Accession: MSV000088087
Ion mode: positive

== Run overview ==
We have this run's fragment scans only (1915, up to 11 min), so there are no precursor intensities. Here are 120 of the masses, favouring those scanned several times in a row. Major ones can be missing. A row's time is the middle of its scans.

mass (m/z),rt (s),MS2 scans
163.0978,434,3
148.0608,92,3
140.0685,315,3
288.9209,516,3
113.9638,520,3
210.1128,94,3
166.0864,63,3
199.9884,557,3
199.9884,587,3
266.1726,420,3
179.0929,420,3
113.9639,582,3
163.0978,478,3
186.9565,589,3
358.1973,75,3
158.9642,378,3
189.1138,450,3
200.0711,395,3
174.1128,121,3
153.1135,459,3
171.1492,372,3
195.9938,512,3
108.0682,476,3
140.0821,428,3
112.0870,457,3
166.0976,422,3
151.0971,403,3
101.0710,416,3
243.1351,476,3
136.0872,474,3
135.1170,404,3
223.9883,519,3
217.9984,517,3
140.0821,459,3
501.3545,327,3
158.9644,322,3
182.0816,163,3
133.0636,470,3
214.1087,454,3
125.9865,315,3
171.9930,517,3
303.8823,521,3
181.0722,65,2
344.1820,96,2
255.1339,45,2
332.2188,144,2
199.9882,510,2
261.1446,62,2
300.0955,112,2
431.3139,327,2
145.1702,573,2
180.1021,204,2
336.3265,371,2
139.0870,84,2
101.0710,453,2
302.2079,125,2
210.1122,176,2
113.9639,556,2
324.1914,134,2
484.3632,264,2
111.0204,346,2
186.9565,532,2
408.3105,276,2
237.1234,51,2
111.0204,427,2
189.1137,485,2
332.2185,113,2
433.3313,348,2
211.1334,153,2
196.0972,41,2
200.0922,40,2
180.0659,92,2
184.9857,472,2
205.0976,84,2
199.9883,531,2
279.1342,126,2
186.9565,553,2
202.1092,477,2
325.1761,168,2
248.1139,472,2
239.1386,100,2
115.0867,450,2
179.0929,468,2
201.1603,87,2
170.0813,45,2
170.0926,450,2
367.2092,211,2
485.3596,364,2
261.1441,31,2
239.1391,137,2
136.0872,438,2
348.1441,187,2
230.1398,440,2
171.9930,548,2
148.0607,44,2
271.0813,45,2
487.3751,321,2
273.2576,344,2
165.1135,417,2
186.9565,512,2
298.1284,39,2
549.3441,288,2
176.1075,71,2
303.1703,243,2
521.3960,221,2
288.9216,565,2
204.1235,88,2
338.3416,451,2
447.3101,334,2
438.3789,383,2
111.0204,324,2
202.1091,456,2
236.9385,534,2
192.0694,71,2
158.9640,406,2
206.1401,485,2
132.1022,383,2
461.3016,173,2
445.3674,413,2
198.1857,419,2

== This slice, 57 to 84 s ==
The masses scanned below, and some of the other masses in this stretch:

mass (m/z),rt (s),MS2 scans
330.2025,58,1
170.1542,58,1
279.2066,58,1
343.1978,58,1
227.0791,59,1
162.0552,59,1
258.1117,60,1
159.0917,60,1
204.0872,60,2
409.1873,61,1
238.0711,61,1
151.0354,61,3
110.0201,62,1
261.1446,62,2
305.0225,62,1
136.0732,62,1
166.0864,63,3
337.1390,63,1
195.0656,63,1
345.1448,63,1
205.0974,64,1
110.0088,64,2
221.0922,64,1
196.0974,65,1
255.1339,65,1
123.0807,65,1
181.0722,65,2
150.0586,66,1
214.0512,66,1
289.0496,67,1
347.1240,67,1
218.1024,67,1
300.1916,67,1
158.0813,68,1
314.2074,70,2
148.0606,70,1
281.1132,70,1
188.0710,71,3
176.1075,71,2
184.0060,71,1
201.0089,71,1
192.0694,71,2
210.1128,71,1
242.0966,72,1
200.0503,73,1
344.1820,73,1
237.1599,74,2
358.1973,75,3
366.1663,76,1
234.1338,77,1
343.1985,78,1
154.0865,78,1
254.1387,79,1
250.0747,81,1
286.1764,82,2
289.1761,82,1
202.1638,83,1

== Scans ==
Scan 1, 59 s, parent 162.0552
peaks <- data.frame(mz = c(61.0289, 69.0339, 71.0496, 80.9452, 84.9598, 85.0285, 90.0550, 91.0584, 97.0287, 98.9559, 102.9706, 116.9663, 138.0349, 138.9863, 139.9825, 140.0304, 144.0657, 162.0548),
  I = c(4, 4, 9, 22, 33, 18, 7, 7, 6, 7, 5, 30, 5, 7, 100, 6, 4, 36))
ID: Assigned product ions: 97.0287 C5H5O2+, 85.0285 C4H5O2+. Ion formula probably C9H8NO2+. Possibly formed in the source. Much of the strong signal is not assigned to this ion.

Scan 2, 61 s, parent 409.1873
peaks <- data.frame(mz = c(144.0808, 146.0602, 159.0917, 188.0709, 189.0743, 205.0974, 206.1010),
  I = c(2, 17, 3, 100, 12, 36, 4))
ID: The ion is C22H25N4O4+. Confidence 0.99. Likely class: Indoles and derivatives.

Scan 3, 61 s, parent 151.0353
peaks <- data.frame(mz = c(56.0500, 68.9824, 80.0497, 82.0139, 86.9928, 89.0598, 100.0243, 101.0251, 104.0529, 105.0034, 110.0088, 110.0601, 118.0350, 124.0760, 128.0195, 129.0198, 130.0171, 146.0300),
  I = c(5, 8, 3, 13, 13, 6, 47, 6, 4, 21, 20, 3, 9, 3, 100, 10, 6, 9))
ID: Probably not a sample metabolite as such: magnesium adduct ion, MgC5H7N2O2+. Confidence 0.79.

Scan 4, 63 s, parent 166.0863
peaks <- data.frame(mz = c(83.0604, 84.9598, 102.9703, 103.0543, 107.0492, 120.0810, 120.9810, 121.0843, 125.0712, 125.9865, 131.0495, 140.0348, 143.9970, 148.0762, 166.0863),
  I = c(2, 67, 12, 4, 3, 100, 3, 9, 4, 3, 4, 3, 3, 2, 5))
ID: Likely Phenylalanine, NC(Cc1ccccc1)C(=O)O (C9H11NO2, [M+H]+). Confidence 0.83.
Structure candidates for C9H11NO2 [M+H]+, most likely first: 0.83 Phenylalanine, NC(Cc1ccccc1)C(=O)O; 0.17 something else

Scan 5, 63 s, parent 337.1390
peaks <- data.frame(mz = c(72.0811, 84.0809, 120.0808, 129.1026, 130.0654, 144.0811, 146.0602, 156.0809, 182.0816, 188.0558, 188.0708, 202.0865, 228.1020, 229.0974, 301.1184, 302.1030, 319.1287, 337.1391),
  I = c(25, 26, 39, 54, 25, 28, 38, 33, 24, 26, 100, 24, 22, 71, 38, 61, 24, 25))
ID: C16H21N2O6+; most likely C16H20N2O6 as [M+H]+. No structure assigned. A better scan would help confirm this. Confidence 0.77.
Structure candidates for C16H20N2O6 [M+H]+, most likely first: 0.10 NC(Cc1cn(C2OC(CO)C(O)C2O)c2ccccc12)C(=O)O (in silico); 0.05 NC(Cc1cn(C2OCC(O)C(O)C2O)c2ccccc12)C(=O)O; 0.03 NC(Cc1c(C2OCC(O)C(O)C2O)[nH]c2ccccc12)C(=O)O; 0.82 something else

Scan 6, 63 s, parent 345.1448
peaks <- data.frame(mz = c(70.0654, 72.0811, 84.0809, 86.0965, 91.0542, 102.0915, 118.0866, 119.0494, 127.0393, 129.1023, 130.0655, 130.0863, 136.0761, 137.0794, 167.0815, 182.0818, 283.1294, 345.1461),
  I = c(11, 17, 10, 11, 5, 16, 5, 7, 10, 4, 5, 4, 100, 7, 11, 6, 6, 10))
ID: Fragments: 182.0818 C9H12NO3+, 136.0761 C8H10NO+, 119.0494 C8H7O+, 102.0915 C5H12NO+, 86.0965 C5H12N+, 84.0809 C5H10N+. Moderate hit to Tyr-Tyr, NC(Cc1ccc(O)cc1)C(=O)NC(Cc1ccc(O)cc1)C(=O)O; C18H20N2O5 as [M+H]+. The formula is firmer than the structure. Class: Organic acids and derivatives > Carboxylic acids and derivatives.

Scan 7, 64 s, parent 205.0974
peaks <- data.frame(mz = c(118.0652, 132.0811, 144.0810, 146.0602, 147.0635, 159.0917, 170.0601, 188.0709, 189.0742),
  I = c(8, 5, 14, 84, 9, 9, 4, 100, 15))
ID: C11H12N2O2, seen as [M+H]+. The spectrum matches Tryptophan, NC(Cc1c[nH]c2ccccc12)C(=O)O (MSI level 2). The isomer O=C(O)CNCc1c[nH]c2ccccc12 fits about as well. Class: Organoheterocyclic compounds / Indoles and derivatives.

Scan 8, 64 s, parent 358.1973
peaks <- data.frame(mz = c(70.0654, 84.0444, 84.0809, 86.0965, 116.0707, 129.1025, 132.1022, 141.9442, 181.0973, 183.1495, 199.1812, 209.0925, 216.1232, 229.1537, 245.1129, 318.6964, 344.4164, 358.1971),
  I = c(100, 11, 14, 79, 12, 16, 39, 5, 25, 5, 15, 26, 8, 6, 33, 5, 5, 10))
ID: C16H28N3O6+; most likely C16H27N3O6 as [M+H]+. No structure assigned. Confidence 0.96.
Structure candidates for C16H27N3O6 [M+H]+, most likely first: 0.15 Glu-Pro-Ile, CCC(C)C(NC(=O)C1CCCN1C(=O)C(N)CCC(=O)O)C(=O)O; 0.08 Glu-Pro-Leu, CC(C)CC(NC(=O)C1CCCN1C(=O)C(N)CCC(=O)O)C(=O)O; 0.06 Glu-Ile-Pro, CCC(C)C(NC(=O)C(N)CCC(=O)O)C(=O)N1CCCC1C(=O)O; 0.71 something else

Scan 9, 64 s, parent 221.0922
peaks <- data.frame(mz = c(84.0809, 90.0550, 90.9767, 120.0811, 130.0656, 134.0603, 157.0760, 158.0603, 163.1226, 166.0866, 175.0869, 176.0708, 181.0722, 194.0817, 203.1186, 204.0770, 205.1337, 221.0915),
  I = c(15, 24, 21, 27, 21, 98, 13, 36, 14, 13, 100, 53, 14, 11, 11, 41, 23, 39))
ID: C11H13N2O3+; most likely C11H12N2O3 as [M+H]+. No structure assigned. Confidence 0.94.
Structure candidates for C11H12N2O3 [M+H]+, most likely first: 0.40 Oxindolylalanine, NC(CC1C(=O)Nc2ccccc21)C(=O)O; 0.06 O=C(O)C1CC2c3ccccc3NOC2N1; 0.03 2-amino-3-(3-hydroxyindol-1-yl)propanoic acid, NC(Cn1cc(O)c2ccccc21)C(=O)O; 0.51 something else

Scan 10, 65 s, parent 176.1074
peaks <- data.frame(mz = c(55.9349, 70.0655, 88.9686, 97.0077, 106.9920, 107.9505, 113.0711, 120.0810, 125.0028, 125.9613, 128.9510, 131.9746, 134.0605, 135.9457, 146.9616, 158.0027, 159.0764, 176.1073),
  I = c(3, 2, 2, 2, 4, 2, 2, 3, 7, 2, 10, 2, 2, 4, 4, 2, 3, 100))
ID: Mass differences fit C3H6 to 134.0605. Low-mass fragments fit 120.0810 C8H10N+, 70.0655 C4H8N+.

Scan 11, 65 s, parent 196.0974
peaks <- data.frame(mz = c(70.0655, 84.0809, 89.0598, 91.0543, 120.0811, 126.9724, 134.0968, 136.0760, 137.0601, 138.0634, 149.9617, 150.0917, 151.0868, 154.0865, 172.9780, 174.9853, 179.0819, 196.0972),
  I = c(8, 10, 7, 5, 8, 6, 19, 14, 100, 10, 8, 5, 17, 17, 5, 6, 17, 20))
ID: Likely N-Acetyldopamine, CC(=O)NCCc1ccc(O)c(O)c1 (C10H13NO3, [M+H]+). Confidence 0.75.
Structure candidates for C10H13NO3 [M+H]+, most likely first: 0.75 N-Acetyldopamine, CC(=O)NCCc1ccc(O)c(O)c1; 0.25 something else

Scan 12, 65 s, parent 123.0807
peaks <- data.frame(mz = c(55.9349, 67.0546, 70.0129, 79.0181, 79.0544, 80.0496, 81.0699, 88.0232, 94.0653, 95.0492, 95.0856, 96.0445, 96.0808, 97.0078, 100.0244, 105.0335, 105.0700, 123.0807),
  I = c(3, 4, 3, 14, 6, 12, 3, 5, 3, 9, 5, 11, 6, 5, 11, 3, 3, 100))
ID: C8H11O+; most likely C8H10O as [M+H]+. No structure assigned.

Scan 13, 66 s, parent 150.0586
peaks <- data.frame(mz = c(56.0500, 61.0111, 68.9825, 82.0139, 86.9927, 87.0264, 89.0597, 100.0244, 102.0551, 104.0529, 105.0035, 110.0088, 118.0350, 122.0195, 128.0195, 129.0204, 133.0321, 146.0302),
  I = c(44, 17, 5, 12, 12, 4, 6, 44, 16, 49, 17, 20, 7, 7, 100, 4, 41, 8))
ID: The ion is C5H12NO2S+. Possibly formed in the source. Much of the strong signal is not assigned to this ion.

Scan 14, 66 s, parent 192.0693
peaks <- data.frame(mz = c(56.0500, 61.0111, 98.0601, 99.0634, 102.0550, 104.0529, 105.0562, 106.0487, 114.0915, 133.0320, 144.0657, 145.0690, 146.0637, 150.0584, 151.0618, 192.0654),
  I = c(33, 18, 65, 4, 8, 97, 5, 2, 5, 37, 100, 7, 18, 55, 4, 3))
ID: [M+H]+ of N-acetyl-dl-methionine (C7H13NO3S); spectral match. CSCCC(NC(C)=O)C(=O)O Could also be CCCC(=O)NC(CS)C(=O)O.

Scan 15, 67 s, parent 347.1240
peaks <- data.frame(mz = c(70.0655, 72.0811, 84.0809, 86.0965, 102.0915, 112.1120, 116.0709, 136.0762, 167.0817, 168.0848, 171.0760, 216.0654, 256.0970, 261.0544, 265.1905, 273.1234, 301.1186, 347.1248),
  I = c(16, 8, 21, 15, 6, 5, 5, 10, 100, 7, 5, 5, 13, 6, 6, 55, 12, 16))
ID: Peaks explained: 273.1234 C15H17N2O3+, 167.0817 C8H11N2O2+, 84.0809 C5H10N+. C17H19N2O6+; most likely C17H18N2O6 as [M+H]+. No structure assigned. Confidence 0.89.

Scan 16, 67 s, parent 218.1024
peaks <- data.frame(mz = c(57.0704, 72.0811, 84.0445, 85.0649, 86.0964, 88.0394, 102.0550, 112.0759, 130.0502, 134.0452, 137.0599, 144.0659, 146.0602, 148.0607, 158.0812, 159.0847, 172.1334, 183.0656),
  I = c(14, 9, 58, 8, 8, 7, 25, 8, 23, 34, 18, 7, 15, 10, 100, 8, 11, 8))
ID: C9H16NO5+; most likely C9H15NO5 as [M+H]+. No structure assigned. A better scan would help confirm this. Confidence 0.92.

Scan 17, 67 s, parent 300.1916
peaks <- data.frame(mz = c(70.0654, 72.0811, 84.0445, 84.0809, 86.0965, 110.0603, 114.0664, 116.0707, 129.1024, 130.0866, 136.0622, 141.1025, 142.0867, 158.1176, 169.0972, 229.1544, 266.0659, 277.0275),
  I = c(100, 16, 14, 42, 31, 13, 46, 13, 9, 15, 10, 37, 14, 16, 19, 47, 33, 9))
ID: C14H26N3O4+; most likely C14H25N3O4 as [M+H]+. No structure assigned. Confidence 0.81.

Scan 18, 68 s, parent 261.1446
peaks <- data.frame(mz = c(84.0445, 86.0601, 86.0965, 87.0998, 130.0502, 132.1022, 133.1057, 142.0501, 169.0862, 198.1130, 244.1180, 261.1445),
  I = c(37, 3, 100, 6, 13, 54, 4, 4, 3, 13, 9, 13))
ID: C11H20N2O5, seen as [M+H]+. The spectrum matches gamma-Glutamylleucine, O=C(CCC(N)C(=O)O)NC(CC(C)C)C(=O)O (MSI level 2). Stereochemistry is not determined. (Carboxylic acids and derivatives)

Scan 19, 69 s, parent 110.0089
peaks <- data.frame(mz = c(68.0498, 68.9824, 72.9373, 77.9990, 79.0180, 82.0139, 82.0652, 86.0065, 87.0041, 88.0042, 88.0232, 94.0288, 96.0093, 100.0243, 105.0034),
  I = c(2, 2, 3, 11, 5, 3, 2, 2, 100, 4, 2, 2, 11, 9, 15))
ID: Probably not a sample metabolite as such: magnesium adduct ion, MgC3H4NO2+. Confidence 0.94.

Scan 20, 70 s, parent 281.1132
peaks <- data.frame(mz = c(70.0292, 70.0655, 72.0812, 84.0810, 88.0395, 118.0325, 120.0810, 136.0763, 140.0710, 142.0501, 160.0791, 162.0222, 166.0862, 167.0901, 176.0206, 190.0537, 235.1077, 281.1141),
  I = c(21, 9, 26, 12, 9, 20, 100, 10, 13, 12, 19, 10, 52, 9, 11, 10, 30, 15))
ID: [M+H]+ of C13H16N2O5; probably Asp-Phe, NC(CC(=O)O)C(=O)NC(Cc1ccccc1)C(=O)O or a near isomer. Confidence 0.72. Likely class: Carboxylic acids and derivatives.
Structure candidates for C13H16N2O5 [M+H]+, most likely first: 0.46 Asp-Phe, NC(CC(=O)O)C(=O)NC(Cc1ccccc1)C(=O)O; 0.08 beta-aspartyl-phenylalanine, NC(CC(=O)NC(Cc1ccccc1)C(=O)O)C(=O)O; 0.46 something else

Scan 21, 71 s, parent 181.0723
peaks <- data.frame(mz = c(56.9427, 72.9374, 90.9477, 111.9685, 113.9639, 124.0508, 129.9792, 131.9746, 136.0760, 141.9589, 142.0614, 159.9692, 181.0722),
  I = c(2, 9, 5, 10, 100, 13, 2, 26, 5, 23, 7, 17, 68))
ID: Assigned product ions: 142.0614 C5H8N3O2+, 124.0508 C5H6N3O+. The ion is C7H9N4O2+. Much of the strong signal is not assigned to this ion.

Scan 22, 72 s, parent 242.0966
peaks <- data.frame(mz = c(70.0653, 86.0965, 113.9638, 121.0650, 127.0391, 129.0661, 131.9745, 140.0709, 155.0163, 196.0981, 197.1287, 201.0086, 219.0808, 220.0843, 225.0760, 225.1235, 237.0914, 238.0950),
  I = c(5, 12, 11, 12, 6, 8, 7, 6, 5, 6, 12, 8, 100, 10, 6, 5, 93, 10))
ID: Low-mass fragments fit 140.0709 C7H10NO2+, 129.0661 C5H9N2O2+, 121.0650 C8H9O+, 86.0965 C5H12N+, 70.0653 C4H8N+.

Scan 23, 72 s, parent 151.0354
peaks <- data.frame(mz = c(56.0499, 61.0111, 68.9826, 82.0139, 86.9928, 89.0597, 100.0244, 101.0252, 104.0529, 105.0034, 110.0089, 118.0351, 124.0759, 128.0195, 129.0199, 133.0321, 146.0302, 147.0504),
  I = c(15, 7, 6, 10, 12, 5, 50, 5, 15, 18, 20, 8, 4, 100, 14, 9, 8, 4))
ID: Probably not a sample metabolite as such: magnesium adduct ion, MgC5H7N2O2+. Confidence 0.79.

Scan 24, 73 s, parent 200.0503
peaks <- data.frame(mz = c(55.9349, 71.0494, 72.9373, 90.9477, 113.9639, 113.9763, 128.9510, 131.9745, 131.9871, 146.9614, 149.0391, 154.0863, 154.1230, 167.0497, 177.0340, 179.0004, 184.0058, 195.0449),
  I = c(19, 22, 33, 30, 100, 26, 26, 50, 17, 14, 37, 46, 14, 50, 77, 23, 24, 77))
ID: Mass differences fit C5H8 to 131.9871. Low-mass fragments fit 71.0494 C4H7O+.

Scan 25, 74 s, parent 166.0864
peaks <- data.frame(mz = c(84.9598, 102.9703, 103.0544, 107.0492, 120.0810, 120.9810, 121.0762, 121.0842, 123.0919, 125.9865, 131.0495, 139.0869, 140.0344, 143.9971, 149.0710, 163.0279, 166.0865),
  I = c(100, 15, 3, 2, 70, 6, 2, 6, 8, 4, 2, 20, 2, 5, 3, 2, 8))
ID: The ion is C9H12NO2+. Much of the strong signal is not assigned to this ion.

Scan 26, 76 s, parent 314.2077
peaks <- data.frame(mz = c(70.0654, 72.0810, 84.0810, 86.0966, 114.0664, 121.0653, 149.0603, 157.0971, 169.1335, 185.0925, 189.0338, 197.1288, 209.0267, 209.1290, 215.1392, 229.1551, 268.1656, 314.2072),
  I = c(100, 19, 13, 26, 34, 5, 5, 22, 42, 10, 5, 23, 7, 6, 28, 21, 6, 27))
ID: Assigned product ions: 215.1392 C10H19N2O3+, 169.1335 C9H17N2O+, 114.0664 C4H8N3O+, 70.0654 C4H8N+. C15H28N3O4+; most likely C15H27N3O4 as [M+H]+. No structure assigned. Confidence 0.84.

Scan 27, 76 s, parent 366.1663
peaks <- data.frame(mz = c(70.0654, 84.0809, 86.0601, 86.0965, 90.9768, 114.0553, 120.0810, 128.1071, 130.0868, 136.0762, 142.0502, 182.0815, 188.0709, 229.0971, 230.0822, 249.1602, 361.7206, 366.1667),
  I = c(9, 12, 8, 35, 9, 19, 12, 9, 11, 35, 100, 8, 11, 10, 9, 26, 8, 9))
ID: Fragment formulas: 142.0502 C6H8NO3+, 136.0762 C8H10NO+, 86.0965 C5H12N+. C17H24N3O6+; most likely C17H23N3O6 as [M+H]+. No structure assigned. Confidence 0.78.

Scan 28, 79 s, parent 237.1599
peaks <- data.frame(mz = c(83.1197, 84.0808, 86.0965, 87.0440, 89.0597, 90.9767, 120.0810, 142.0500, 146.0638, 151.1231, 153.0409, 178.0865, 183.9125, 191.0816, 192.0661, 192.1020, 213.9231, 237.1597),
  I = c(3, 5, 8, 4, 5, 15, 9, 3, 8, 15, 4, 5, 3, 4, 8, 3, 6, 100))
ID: Ion formula probably C13H21N2O2+. This ion alone may not settle the call.

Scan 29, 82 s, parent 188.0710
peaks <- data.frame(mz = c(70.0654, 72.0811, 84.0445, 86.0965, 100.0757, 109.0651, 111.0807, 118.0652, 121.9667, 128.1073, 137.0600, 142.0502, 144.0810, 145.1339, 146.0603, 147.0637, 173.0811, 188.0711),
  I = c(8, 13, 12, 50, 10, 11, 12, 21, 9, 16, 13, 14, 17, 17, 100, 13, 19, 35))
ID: Ion formula probably C11H10NO2+.

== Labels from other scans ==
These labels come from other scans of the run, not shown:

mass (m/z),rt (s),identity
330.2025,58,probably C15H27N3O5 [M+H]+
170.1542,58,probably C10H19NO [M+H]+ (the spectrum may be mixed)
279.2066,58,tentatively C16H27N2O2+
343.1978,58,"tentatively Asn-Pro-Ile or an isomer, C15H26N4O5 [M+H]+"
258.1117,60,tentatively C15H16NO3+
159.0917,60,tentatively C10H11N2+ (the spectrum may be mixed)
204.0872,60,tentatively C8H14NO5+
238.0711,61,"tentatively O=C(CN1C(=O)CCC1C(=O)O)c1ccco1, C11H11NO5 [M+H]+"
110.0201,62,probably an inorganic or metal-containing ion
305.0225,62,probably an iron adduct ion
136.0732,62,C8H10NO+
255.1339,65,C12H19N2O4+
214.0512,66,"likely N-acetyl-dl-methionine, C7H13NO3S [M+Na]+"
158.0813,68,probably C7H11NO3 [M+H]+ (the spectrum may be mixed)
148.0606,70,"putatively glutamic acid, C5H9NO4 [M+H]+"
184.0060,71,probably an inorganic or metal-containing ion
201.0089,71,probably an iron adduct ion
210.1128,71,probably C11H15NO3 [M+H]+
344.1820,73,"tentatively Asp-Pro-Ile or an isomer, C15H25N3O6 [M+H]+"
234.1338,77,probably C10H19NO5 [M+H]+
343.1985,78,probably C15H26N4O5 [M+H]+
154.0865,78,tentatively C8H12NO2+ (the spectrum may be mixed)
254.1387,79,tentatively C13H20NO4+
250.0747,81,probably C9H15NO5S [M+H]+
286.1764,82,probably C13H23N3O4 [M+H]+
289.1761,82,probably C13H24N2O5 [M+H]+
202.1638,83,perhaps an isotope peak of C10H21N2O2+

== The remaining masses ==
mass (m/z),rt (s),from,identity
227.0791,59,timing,probably [M+Na]+ of the molecule that gives 205.0974 (putatively Tryptophan or an isomer)
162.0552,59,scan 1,tentatively C9H8NO2+ (the spectrum may be mixed)
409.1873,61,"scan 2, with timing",probably [2M+H]+ of the molecule that gives 205.0974 (putatively Tryptophan or an isomer)
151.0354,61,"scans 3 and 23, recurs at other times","probably a magnesium adduct ion (perhaps background, or a peak's tail)"
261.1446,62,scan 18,"putatively gamma-Glutamylleucine or an isomer, C11H20N2O5 [M+H]+"
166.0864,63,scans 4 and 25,"likely Phenylalanine, C9H11NO2 [M+H]+"
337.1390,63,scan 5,probably C16H20N2O6 [M+H]+
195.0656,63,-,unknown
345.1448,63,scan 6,"tentatively Tyr-Tyr or an isomer, C18H20N2O5 [M+H]+"
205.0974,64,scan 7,"putatively Tryptophan or an isomer, C11H12N2O2 [M+H]+"
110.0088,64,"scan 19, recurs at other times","probably a magnesium adduct ion (perhaps background, or a peak's tail)"
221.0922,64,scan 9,probably C11H12N2O3 [M+H]+
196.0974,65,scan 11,"likely N-Acetyldopamine, C10H13NO3 [M+H]+"
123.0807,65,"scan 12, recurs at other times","probably C8H10O [M+H]+ (perhaps background, or a peak's tail)"
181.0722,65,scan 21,probably C7H9N4O2+ (the spectrum may be mixed)
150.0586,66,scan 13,probably C5H12NO2S+ (the spectrum may be mixed)
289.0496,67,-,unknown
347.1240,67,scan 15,probably C17H18N2O6 [M+H]+
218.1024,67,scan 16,probably C9H15NO5 [M+H]+
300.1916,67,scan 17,probably C14H25N3O4 [M+H]+
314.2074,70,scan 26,probably C15H27N3O4 [M+H]+
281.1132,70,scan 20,"likely Asp-Phe or an isomer, C13H16N2O5 [M+H]+"
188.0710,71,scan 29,tentatively C11H10NO2+
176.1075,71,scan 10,unknown
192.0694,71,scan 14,"putatively N-acetyl-dl-methionine or an isomer, C7H13NO3S [M+H]+"
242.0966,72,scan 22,unknown
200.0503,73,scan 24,unknown
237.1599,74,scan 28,tentatively C13H21N2O2+
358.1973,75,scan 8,probably C16H27N3O6 [M+H]+
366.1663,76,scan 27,probably C17H23N3O6 [M+H]+

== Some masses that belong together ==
- At 64 s, 3 masses probably come from one molecule, putatively Tryptophan or an isomer (C11H12N2O2): 205.0974 [M+H]+, 227.0791 [M+Na]+ and 409.1873 [2M+H]+.